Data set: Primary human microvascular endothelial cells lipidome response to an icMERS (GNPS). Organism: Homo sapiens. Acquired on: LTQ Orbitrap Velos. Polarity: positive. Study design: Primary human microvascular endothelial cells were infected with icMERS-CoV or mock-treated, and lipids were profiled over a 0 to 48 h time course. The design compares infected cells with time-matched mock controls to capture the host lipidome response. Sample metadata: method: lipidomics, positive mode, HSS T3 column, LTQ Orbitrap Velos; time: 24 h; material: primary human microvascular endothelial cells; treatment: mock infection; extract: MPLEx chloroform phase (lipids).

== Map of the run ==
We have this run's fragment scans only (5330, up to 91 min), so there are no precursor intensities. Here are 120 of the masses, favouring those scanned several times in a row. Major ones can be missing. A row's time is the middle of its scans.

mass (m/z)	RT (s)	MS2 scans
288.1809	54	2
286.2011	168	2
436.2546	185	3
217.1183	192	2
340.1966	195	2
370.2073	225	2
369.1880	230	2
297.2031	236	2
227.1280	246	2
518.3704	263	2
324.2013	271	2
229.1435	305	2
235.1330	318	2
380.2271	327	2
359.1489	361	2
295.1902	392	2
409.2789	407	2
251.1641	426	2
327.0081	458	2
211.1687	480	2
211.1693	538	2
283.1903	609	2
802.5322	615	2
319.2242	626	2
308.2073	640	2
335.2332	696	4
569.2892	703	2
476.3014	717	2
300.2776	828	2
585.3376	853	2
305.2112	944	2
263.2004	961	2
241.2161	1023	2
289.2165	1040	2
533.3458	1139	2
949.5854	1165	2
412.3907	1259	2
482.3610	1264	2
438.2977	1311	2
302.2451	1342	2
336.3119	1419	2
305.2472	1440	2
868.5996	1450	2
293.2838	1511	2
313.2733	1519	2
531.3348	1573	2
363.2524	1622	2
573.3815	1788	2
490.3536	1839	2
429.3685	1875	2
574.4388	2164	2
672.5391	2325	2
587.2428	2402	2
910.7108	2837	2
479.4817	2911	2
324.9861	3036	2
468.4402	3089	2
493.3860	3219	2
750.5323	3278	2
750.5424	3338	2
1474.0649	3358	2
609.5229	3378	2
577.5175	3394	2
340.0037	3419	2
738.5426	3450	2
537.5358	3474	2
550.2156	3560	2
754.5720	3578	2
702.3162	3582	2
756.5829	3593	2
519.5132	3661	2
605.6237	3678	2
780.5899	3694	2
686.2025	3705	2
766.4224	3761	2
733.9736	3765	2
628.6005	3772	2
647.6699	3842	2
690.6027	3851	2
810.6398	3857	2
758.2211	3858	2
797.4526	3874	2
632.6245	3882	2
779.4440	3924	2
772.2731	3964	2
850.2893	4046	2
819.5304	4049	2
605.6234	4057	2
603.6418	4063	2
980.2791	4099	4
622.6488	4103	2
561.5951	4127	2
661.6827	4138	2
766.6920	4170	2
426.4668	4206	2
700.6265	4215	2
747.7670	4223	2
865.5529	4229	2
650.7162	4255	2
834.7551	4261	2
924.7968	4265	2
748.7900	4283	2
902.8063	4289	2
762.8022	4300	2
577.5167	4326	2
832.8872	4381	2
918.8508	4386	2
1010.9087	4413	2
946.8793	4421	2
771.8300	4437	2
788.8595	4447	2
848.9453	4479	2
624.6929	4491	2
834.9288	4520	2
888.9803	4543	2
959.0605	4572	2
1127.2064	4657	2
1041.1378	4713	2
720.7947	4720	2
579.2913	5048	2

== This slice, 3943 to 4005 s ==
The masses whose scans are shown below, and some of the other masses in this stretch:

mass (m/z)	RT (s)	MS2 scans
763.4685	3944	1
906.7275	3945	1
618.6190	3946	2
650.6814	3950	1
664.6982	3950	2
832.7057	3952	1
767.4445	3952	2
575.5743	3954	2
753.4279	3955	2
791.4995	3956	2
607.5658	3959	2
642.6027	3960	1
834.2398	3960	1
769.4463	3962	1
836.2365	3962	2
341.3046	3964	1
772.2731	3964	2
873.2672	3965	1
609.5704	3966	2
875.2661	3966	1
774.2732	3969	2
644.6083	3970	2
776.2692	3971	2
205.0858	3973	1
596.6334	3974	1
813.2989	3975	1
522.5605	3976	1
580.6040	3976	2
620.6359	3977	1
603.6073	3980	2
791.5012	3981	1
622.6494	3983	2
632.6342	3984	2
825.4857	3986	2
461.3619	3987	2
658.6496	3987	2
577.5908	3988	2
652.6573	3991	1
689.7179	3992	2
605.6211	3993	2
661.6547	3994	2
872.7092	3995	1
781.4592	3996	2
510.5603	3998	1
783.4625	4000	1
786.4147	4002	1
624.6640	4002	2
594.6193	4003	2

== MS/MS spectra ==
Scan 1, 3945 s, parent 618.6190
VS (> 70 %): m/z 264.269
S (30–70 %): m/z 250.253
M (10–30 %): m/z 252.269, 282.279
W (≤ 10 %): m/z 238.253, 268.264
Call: Level 3: Cer 41:1;O2 | C41H81NO3 | [M+H-H2O]+.
Peak assignments:
  282.279 = C18H36NO+
  268.264 = C17H34NO+
  264.269 = C18H34N+
  252.269 = C17H34N+
  250.253 = C17H32N+
  238.253 = C16H32N+

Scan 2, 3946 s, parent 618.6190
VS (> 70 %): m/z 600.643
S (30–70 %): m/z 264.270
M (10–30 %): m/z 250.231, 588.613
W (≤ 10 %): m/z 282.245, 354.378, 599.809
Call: The fragments point to ceramide: Cer 18:1;O2/23:0, C41H81NO3, [M+H-H2O]+.

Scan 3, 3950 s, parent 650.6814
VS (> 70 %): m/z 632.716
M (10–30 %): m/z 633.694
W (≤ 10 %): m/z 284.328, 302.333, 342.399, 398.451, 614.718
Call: Reads as inorganic or metal-containing ion. Estimated probability 0.80.

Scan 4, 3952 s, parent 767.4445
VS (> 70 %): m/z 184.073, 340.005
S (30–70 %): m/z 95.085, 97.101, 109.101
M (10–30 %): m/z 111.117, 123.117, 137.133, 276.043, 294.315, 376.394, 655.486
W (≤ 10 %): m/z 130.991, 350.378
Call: Low-mass fragments fit 137.133 C10H17+, 123.117 C9H15+, 111.117 C8H15+, 109.101 C8H13+, 97.101 C7H13+, 95.085 C7H11+.

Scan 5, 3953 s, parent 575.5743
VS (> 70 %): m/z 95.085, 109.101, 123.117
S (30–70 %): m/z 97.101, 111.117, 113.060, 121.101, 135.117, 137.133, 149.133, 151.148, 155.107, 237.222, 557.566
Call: Best ion formula, uncertain: C39H75O2+. Estimated probability 0.56.
Peak assignments:
  557.566 = C39H73O+ (H2O lost)
  237.222 = C16H29O+
  155.107 = C9H15O2+
  151.148 = C11H19+
  149.133 = C11H17+
  137.133 = C10H17+
  135.117 = C10H15+
  123.117 = C9H15+
  121.101 = C9H13+
  113.060 = C6H9O2+
  111.117 = C8H15+
  109.101 = C8H13+
  97.101 = C7H13+
  95.085 = C7H11+

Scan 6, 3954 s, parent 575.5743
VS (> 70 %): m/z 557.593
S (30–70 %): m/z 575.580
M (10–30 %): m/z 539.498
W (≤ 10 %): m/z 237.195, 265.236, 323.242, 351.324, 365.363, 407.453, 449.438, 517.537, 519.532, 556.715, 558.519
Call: Best ion formula, uncertain: C39H75O2+. This scan alone may not settle the call. Some main peaks are unassigned, so the spectrum may be mixed.

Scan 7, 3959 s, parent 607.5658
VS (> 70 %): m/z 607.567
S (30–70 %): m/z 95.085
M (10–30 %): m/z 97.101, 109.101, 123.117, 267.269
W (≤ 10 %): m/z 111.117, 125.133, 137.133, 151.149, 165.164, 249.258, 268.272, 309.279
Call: Ion formula C39H75O4+; adduct and structure open. Estimated probability 1.00. Likely class: Glycerolipids.
Peak assignments:
  607.567 = C39H75O4+ (precursor)
  309.279 = C20H37O2+
  267.269 = C18H35O+
  249.258 = C18H33+
  165.164 = C12H21+
  151.149 = C11H19+
  137.133 = C10H17+
  125.133 = C9H17+
  123.117 = C9H15+
  111.117 = C8H15+
  109.101 = C8H13+
  97.101 = C7H13+
  95.085 = C7H11+

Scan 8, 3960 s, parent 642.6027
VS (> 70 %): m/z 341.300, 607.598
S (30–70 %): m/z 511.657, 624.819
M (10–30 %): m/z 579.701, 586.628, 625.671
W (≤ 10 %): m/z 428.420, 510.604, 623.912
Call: Best ion formula, uncertain: C39H80NO5+. This scan alone may not settle the call. Some main peaks are unassigned, so the spectrum may be mixed.

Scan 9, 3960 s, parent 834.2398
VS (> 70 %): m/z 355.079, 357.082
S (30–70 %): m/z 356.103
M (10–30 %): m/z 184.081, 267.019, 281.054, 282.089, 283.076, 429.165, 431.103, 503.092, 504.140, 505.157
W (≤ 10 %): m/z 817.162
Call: Reads as siloxane background ion. This scan alone may not settle the call. Estimated probability 0.93.

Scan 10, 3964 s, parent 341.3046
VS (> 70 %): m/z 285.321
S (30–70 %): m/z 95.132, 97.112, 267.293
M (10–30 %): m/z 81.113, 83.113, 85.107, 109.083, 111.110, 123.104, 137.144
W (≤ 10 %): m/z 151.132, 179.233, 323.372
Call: Best ion formula, uncertain: C21H41O3+. This scan alone may not settle the call. Some main peaks are unassigned, so the spectrum may be mixed.

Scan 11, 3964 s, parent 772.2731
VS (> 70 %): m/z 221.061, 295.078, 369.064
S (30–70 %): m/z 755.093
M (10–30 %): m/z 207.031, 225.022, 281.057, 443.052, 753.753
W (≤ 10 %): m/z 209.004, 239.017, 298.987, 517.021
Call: Reads as siloxane background ion. This scan alone may not settle the call. Estimated probability 0.93.

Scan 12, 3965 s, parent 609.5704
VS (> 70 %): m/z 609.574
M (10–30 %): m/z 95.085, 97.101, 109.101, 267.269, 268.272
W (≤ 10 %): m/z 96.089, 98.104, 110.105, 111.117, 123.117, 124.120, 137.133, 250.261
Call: Low-mass fragments fit 137.133 C10H17+, 123.117 C9H15+, 111.117 C8H15+, 109.101 C8H13+, 97.101 C7H13+, 95.085 C7H11+.

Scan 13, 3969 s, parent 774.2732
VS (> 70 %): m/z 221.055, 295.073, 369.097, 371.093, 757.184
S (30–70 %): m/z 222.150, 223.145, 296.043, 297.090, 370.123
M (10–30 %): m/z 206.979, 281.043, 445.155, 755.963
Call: Reads as siloxane background ion. This scan alone may not settle the call. Estimated probability 0.93.

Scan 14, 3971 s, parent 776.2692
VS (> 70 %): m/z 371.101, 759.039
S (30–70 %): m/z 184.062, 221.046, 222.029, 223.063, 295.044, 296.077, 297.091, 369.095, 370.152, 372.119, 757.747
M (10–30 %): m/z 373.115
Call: Reads as siloxane background ion. This scan alone may not settle the call. Estimated probability 0.93.

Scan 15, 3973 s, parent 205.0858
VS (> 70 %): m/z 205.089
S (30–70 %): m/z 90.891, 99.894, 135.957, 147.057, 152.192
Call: Best ion formula, uncertain: C12H13O3+.

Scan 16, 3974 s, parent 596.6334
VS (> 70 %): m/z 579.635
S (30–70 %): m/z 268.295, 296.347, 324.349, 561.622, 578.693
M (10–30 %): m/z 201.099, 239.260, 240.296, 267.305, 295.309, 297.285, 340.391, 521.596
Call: Best ion formula, uncertain: C39H82NO2+. This scan alone may not settle the call.

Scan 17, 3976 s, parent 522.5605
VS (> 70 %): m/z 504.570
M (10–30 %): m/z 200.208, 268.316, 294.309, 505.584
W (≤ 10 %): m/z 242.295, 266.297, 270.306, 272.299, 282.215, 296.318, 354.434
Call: Ion formula C35H72NO+; adduct and structure open. This scan alone may not settle the call.

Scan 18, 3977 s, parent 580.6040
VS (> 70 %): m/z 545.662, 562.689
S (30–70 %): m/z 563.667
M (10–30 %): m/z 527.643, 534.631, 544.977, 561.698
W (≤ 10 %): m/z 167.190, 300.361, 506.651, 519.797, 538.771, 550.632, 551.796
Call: Reads as inorganic or metal-containing ion. Estimated probability 0.65.

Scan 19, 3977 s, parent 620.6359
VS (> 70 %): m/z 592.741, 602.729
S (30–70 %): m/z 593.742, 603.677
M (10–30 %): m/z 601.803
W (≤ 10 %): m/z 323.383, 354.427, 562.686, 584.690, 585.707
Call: Reads as inorganic or metal-containing ion. Estimated probability 0.65.

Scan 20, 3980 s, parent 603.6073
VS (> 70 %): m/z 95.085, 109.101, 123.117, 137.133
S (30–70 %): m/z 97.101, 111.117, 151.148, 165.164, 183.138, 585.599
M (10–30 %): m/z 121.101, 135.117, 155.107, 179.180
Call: Best ion formula, uncertain: C41H79O2+. This ion alone may not settle the call. Estimated probability 0.75.
Peak assignments:
  585.599 = C41H77O+ (H2O lost)
  183.138 = C11H19O2+
  179.180 = C13H23+
  165.164 = C12H21+
  155.107 = C9H15O2+
  151.148 = C11H19+
  137.133 = C10H17+
  135.117 = C10H15+
  123.117 = C9H15+
  121.101 = C9H13+
  111.117 = C8H15+
  109.101 = C8H13+
  97.101 = C7H13+
  95.085 = C7H11+

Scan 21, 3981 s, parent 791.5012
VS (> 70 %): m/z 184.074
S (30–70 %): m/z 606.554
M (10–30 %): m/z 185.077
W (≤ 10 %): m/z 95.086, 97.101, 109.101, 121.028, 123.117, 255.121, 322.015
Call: Low-mass fragments fit 109.101 C8H13+, 97.101 C7H13+, 95.086 C7H11+.

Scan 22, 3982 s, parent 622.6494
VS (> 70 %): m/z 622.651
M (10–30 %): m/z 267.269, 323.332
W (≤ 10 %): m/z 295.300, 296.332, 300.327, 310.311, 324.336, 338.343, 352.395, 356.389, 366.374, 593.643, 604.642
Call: Best ion formula, uncertain: C41H84NO2+. Estimated probability 0.86.
Peak assignments:
  622.651 = C41H84NO2+ (precursor)
  366.374 = C24H48NO+
  356.389 = C23H50NO+
  352.395 = C24H50N+
  338.343 = C22H44NO+
  323.332 = C22H43O+
  310.311 = C20H40NO+
  300.327 = C19H42NO+
  296.332 = C20H42N+
  295.300 = C20H39O+
  267.269 = C18H35O+

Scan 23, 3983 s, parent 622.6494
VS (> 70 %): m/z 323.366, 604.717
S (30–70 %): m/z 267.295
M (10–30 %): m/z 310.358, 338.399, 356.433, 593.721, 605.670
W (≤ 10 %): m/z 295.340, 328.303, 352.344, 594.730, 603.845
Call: Best ion formula, uncertain: C41H84NO2+.

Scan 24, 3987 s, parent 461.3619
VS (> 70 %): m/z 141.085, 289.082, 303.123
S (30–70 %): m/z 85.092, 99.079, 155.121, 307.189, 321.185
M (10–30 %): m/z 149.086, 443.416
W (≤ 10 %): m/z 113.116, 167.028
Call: Ion formula C29H49O4+; adduct and structure open. This scan alone may not settle the call. Some main peaks are unassigned, so the spectrum may be mixed.

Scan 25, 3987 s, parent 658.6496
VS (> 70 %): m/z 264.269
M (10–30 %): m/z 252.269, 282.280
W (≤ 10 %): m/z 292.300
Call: Level 3: Cer 18:1;O2/26:1 | C44H85NO3 | [M+H-H2O]+. Double-bond positions are not determined.
Peak assignments:
  292.300 = C20H38N+
  282.280 = C18H36NO+
  264.269 = C18H34N+
  252.269 = C17H34N+

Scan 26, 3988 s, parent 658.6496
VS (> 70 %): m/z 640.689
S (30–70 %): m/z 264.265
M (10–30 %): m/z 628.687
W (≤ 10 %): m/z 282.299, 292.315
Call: Best ion formula, uncertain: C44H84NO2+. Some main peaks are unassigned, so the spectrum may be mixed.

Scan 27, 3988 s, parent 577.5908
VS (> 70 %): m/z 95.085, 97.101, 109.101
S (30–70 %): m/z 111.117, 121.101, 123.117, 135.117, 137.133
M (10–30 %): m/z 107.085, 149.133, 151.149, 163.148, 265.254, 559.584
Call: C39H77O2+; most likely C39H76O2 as [M+H]+. No structure assigned. Estimated probability 0.78.
Peak assignments:
  265.254 = C18H33O+
  163.148 = C12H19+
  151.149 = C11H19+
  149.133 = C11H17+
  137.133 = C10H17+
  135.117 = C10H15+
  123.117 = C9H15+
  121.101 = C9H13+
  111.117 = C8H15+
  109.101 = C8H13+
  107.085 = C8H11+
  97.101 = C7H13+
  95.085 = C7H11+

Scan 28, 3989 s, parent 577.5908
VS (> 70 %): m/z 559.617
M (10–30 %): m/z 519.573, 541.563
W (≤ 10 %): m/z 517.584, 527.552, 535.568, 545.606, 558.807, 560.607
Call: Best ion formula, uncertain: C39H77O2+. This scan alone may not settle the call.

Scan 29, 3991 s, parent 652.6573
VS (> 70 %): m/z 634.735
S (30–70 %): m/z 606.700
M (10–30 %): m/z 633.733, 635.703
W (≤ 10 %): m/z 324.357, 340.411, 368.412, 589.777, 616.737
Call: Reads as inorganic or metal-containing ion. Estimated probability 0.65.

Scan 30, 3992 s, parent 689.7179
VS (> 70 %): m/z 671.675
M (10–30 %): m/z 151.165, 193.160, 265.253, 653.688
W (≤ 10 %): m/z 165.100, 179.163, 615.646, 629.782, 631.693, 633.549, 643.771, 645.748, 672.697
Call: Reads as inorganic or metal-containing ion. Estimated probability 0.65.

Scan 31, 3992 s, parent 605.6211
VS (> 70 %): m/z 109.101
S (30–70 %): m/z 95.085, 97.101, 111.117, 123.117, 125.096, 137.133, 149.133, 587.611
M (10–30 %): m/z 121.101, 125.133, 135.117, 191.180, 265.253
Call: C41H81O2+; most likely C41H80O2 as [M+H]+. No structure assigned. Estimated probability 0.76.
Peak assignments:
  587.611 = C41H79O+ (H2O lost)
  265.253 = C18H33O+
  191.180 = C14H23+
  149.133 = C11H17+
  137.133 = C10H17+
  135.117 = C10H15+
  125.133 = C9H17+
  125.096 = C8H13O+
  123.117 = C9H15+
  121.101 = C9H13+
  111.117 = C8H15+
  109.101 = C8H13+
  97.101 = C7H13+
  95.085 = C7H11+

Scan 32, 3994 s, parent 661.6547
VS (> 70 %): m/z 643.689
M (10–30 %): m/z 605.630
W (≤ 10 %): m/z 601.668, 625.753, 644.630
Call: Reads as inorganic or metal-containing ion. Estimated probability 0.65.

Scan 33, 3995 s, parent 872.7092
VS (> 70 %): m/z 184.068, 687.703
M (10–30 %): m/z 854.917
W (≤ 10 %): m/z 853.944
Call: Best ion formula, uncertain: C50H99NO8P+.

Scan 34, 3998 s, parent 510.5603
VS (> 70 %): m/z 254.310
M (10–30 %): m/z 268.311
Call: Best ion formula, uncertain: C34H72NO+. This scan alone may not settle the call.

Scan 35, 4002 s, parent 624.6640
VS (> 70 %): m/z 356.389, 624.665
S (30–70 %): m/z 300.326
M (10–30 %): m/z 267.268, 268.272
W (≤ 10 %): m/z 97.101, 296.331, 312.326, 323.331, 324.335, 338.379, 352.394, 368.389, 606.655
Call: Formula C41H85NO2 ([M+H]+), rings plus double bonds: 0. No structure assigned.
Peak assignments:
  624.665 = C41H86NO2+ (precursor)
  606.655 = C41H84NO+ (H2O lost)
  368.389 = C24H50NO+
  356.389 = C23H50NO+
  352.394 = C24H50N+
  338.379 = C23H48N+
  323.331 = C22H43O+
  312.326 = C20H42NO+
  300.326 = C19H42NO+
  296.331 = C20H42N+
  267.268 = C18H35O+
  97.101 = C7H13+

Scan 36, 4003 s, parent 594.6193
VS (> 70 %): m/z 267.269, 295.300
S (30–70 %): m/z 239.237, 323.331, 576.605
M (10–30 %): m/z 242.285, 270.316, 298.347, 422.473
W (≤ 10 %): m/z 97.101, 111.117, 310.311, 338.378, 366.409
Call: C39H80NO2+ fits the precursor's mass; [M+H]+ of C39H79NO2. Structure not assigned.
Peak assignments:
  422.473 = C29H60N+ (C10H20O2 lost)
  366.409 = C25H52N+
  338.378 = C23H48N+
  323.331 = C22H43O+
  310.311 = C20H40NO+
  298.347 = C20H44N+
  295.300 = C20H39O+
  270.316 = C18H40N+
  267.269 = C18H35O+
  242.285 = C16H36N+
  239.237 = C16H31O+
  111.117 = C8H15+
  97.101 = C7H13+

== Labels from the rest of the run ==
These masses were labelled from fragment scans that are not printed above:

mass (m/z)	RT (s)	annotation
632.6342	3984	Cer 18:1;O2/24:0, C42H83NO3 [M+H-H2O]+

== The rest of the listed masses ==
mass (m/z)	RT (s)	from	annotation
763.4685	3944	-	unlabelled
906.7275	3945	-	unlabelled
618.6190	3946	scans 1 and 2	Cer 41:1;O2, C41H81NO3 [M+H-H2O]+
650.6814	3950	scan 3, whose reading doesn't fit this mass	unlabelled
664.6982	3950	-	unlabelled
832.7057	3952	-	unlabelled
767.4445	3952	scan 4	unlabelled
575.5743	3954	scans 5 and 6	tentatively C39H75O2+
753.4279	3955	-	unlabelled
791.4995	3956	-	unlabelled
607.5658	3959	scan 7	C39H75O4+
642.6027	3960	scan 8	tentatively C39H80NO5+ (the spectrum may be mixed)
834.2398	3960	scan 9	probably a siloxane background ion
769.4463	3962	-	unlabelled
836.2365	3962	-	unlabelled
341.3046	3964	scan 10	tentatively C21H41O3+ (the spectrum may be mixed)
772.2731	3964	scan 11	probably a siloxane background ion
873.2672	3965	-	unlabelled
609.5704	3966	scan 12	unlabelled
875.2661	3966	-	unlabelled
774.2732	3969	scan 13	probably a siloxane background ion
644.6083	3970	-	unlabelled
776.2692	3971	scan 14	probably a siloxane background ion
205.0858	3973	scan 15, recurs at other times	tentatively C12H13O3+ (perhaps background, or a peak's tail)
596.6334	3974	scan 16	tentatively C39H82NO2+
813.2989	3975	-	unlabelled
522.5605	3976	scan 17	probably C35H72NO+
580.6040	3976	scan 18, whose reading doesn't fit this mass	unlabelled
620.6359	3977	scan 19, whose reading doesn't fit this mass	unlabelled
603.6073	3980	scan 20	tentatively C41H79O2+
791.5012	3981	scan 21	unlabelled
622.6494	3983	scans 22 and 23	tentatively C41H84NO2+
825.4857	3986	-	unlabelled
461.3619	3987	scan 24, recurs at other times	probably C29H49O4+ (the spectrum may be mixed) (perhaps background, or a peak's tail)
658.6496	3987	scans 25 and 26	Cer 18:1;O2/26:1, C44H85NO3 [M+H-H2O]+
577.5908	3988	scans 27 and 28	probably C39H76O2 [M+H]+
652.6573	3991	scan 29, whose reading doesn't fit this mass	unlabelled
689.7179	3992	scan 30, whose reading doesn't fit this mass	unlabelled
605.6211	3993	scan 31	probably C41H80O2 [M+H]+
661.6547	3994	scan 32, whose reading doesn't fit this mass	unlabelled
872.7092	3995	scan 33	tentatively C50H99NO8P+
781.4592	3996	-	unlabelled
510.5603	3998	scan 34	tentatively C34H72NO+
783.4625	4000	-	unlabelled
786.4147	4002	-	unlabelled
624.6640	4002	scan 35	probably C41H85NO2 [M+H]+
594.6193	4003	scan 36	probably C39H79NO2 [M+H]+